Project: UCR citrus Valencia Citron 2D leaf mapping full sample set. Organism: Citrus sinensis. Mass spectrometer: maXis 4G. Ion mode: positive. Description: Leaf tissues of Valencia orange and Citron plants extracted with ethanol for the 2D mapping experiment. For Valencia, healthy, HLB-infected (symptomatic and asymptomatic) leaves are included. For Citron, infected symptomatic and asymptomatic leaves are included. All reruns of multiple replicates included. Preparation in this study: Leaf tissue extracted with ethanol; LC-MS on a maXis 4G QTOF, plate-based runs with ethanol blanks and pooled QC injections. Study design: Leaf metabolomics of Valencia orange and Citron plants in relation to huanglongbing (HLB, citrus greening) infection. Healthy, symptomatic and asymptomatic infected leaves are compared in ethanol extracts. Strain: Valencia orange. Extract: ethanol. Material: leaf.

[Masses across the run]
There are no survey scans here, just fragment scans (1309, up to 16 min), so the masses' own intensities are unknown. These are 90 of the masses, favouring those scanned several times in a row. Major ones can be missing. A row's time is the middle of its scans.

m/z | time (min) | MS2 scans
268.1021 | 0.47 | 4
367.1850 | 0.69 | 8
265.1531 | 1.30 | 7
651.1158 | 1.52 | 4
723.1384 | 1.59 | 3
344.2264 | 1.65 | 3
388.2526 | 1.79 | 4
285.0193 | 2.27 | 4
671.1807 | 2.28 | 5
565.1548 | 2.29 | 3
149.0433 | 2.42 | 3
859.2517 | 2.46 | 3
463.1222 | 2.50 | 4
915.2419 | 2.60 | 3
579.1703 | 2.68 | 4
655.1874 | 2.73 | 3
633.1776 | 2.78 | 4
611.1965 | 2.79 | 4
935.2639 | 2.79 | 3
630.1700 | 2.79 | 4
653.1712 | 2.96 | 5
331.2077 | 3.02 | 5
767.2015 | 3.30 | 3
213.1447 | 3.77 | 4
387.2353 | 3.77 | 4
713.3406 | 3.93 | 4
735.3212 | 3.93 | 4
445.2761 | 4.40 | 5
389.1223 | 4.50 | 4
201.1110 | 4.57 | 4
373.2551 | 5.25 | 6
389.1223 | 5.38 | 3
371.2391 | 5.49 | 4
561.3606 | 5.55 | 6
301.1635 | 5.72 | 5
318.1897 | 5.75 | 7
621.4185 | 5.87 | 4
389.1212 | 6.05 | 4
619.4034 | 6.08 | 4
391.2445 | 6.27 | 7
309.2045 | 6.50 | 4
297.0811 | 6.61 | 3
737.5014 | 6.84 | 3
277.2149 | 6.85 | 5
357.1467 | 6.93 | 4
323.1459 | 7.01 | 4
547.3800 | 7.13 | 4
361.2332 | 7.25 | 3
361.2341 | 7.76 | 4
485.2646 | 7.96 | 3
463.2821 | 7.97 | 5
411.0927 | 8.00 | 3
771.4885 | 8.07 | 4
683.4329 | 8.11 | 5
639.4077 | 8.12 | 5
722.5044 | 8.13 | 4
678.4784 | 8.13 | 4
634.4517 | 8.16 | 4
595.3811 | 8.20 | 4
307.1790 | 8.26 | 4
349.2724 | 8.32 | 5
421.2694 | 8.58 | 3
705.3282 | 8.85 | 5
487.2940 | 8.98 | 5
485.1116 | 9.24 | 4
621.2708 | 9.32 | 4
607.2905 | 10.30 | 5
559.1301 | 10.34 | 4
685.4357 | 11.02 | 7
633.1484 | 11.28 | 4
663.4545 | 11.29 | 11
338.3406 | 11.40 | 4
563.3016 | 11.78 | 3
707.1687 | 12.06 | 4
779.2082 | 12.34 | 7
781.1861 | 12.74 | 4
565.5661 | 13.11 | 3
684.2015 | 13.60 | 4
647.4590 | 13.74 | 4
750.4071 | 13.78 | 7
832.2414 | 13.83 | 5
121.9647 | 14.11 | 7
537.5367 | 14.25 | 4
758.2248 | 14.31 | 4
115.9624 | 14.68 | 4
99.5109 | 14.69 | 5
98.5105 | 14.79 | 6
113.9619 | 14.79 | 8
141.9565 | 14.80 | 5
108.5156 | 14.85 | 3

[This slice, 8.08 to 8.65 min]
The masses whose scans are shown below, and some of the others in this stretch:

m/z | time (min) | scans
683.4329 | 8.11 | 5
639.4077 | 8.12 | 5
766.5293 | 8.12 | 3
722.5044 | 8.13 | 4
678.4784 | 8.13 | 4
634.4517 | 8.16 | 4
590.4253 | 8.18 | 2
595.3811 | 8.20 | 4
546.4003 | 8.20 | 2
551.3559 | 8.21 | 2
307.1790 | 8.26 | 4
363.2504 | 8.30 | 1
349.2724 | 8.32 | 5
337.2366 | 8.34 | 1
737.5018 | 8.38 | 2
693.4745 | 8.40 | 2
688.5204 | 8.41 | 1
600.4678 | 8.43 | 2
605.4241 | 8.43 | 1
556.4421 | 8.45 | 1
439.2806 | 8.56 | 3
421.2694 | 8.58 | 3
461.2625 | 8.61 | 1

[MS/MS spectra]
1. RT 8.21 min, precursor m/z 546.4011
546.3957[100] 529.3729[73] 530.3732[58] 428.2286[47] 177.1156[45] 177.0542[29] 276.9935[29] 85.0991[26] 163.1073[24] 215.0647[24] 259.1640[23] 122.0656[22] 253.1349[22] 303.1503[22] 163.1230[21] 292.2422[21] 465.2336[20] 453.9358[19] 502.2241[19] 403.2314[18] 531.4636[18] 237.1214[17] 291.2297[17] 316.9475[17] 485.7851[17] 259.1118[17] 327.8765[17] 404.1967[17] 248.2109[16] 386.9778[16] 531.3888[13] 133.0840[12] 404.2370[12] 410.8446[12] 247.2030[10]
Best ion formula, uncertain: C29H56NO8+. A better scan would help confirm this.

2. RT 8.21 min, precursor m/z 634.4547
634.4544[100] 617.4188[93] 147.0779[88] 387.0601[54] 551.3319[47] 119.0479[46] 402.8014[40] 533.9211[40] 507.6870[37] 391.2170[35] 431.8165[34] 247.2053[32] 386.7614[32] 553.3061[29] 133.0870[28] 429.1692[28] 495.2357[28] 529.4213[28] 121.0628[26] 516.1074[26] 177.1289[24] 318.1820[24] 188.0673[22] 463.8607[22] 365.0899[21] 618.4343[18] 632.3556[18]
Composition C33H64NO10+; not identified further. A better scan would help confirm this. Some main peaks are unassigned, so the spectrum may be mixed.

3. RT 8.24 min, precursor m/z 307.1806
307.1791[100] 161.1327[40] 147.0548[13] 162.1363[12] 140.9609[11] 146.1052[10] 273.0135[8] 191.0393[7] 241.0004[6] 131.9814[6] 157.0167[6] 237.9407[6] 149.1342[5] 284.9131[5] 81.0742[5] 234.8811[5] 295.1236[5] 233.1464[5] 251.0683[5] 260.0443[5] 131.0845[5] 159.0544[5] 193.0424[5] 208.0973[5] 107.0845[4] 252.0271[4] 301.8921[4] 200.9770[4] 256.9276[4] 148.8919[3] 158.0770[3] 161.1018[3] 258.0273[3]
Composition C20H23N2O+; not identified further.

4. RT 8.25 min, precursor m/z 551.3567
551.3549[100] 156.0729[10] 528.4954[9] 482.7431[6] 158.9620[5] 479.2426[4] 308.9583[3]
Best ion formula, uncertain: C29H52NaO8+. Another ion of the same compound would help confirm this.

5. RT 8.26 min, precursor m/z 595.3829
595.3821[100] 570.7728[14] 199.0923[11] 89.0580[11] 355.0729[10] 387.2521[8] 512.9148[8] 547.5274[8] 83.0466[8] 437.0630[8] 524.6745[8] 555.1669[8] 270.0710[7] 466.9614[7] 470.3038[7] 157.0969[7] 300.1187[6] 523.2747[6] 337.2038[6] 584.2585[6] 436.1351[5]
Best ion formula, uncertain: C31H56NaO9+. Another ion of the same compound would help confirm this.

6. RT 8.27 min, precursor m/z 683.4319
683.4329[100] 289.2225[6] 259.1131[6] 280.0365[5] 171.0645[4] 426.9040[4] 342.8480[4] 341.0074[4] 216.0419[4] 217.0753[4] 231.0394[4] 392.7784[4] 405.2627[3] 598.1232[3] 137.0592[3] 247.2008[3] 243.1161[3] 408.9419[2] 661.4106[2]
Best ion formula, uncertain: C35H64NaO11+. Another ion of the same compound would help confirm this.

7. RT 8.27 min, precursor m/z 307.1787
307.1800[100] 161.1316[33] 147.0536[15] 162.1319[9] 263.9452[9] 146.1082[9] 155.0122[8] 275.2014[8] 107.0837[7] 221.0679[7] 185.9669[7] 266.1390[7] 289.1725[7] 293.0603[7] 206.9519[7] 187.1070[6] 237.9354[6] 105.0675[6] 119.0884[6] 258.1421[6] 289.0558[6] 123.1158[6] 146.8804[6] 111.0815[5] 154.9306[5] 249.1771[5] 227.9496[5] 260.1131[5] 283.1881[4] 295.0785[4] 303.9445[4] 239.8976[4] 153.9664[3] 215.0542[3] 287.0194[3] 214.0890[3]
Best ion formula, uncertain: C20H23N2O+.

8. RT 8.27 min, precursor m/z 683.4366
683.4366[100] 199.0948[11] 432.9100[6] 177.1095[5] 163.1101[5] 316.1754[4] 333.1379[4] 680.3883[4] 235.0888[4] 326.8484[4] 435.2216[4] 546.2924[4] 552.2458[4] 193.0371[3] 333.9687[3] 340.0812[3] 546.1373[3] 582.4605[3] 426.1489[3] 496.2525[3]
Best ion formula, uncertain: C35H64NaO11+. Another ion of the same compound would help confirm this.

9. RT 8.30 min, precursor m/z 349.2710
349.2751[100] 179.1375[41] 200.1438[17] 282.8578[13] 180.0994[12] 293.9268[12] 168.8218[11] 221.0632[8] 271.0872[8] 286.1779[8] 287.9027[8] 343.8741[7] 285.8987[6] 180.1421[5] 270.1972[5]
Composition C22H37O3+; not identified further. A better scan would help confirm this. Some main peaks are unassigned, so the spectrum may be mixed.

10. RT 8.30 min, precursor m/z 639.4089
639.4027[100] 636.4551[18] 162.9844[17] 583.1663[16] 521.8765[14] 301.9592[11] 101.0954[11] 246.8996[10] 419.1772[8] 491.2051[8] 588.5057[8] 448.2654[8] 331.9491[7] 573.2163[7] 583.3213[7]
Best ion formula, uncertain: C33H60NaO10+. A better scan would help confirm this.

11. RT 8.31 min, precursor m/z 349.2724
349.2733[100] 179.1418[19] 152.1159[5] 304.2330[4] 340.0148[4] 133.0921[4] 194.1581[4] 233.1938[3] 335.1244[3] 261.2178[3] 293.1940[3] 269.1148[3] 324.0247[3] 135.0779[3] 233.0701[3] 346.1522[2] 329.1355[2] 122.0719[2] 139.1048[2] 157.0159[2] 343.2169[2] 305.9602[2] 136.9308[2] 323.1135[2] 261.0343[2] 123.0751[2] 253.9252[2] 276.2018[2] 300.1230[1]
Composition C22H37O3+; not identified further. A better scan would help confirm this.

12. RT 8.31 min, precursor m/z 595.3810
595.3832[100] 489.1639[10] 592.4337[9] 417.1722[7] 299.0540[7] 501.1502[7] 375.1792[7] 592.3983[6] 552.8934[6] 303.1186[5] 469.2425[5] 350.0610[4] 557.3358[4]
Best ion formula, uncertain: C31H56NaO9+. Another ion of the same compound would help confirm this.

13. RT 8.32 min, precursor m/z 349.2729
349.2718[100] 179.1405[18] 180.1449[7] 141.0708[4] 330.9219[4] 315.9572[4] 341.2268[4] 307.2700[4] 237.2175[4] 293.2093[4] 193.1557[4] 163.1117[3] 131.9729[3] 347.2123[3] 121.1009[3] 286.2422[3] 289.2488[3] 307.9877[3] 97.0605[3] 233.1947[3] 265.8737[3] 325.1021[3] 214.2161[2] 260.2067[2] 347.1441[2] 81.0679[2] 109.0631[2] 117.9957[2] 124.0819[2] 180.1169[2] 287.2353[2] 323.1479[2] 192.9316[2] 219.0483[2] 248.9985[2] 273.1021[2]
Composition C22H37O3+; not identified further. A better scan would help confirm this.

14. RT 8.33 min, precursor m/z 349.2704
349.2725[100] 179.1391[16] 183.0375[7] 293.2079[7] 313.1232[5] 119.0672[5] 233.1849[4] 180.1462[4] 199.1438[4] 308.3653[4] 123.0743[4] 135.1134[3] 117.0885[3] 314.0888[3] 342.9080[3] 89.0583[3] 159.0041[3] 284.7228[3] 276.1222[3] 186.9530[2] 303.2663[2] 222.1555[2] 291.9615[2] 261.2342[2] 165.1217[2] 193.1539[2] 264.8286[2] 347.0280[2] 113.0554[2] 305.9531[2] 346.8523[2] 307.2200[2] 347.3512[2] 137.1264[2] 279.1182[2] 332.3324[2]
Best ion formula, uncertain: C22H37O3+. A better scan would help confirm this.

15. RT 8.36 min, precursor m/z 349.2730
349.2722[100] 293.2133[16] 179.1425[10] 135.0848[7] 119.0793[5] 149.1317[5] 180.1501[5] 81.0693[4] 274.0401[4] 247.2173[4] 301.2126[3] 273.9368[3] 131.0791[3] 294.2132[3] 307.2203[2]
Best ion formula, uncertain: C22H37O3+.

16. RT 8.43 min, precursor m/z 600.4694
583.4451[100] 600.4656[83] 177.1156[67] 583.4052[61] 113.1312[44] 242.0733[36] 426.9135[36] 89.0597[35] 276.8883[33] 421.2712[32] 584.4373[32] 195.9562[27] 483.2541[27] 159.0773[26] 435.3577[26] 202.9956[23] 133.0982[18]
Composition C30H66NO10+; not identified further. A better scan would help confirm this.

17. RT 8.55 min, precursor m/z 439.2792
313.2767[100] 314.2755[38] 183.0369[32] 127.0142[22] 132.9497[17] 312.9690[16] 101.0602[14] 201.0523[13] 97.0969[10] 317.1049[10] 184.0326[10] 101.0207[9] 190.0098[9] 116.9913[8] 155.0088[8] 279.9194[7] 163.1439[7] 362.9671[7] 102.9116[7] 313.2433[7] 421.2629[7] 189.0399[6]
Ion C21H44O7P+, likely [M+H]+ of C21H43O7P; structure open.

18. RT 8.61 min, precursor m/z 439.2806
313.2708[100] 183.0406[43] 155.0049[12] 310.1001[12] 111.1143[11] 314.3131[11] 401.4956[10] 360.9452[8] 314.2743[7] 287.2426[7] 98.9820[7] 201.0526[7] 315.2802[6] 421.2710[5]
[M+H]+ of C21H43O7P; a weak lead is CCCCCCCCCCCCCCCC(=O)OCC(O)COP(=O)(O)OCC or something close to it. Class: Glycerophospholipids.
Fragment ions:
m/z 421.2710 C21H42O6P+ loss of H2O
m/z 313.2708 C19H37O3+ loss of C2H7O4P
m/z 183.0406 C5H12O5P+

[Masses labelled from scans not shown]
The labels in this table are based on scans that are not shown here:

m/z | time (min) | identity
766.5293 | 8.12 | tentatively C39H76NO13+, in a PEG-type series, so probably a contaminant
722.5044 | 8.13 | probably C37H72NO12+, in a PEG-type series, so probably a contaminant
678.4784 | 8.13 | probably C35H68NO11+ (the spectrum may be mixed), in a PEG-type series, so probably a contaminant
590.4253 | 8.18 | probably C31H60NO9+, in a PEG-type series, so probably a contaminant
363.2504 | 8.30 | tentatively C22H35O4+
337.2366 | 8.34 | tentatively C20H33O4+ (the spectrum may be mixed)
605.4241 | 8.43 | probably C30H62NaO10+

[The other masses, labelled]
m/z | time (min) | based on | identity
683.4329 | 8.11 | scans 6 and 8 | tentatively C35H64NaO11+, in a PEG-type series, so probably a contaminant
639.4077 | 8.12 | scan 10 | tentatively C33H60NaO10+, in a PEG-type series, so probably a contaminant
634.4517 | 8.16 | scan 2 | probably C33H64NO10+ (the spectrum may be mixed), in a PEG-type series, so probably a contaminant
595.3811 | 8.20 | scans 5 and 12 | tentatively C31H56NaO9+, in a PEG-type series, so probably a contaminant
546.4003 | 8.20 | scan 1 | tentatively C29H56NO8+, in a PEG-type series, so probably a contaminant
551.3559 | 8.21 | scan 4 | tentatively C29H52NaO8+, in a PEG-type series, so probably a contaminant
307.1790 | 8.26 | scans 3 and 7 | probably C20H23N2O+
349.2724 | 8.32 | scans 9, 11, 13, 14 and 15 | probably C22H37O3+ (the spectrum may be mixed)
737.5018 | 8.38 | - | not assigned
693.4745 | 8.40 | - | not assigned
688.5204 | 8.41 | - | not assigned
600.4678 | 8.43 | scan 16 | probably C30H66NO10+
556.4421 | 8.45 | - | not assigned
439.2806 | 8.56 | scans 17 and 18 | tentatively CCCCCCCCCCCCCCCC(=O)OCC(O)COP(=O)(O)OCC or an isomer, C21H43O7P [M+H]+
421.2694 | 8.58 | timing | probably [M+H-H2O]+ of the molecule that gives 439.2806 (tentatively CCCCCCCCCCCCCCCC(=O)OCC(O)COP(=O)(O)OCC or an isomer)
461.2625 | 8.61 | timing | probably [M+Na]+ of the molecule that gives 439.2806 (tentatively CCCCCCCCCCCCCCCC(=O)OCC(O)COP(=O)(O)OCC or an isomer)

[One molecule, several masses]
- At 8.56 min, 3 masses probably come from one molecule, tentatively CCCCCCCCCCCCCCCC(=O)OCC(O)COP(=O)(O)OCC or an isomer (C21H43O7P): 439.2806 [M+H]+, 461.2625 [M+Na]+ and 421.2694 [M+H-H2O]+.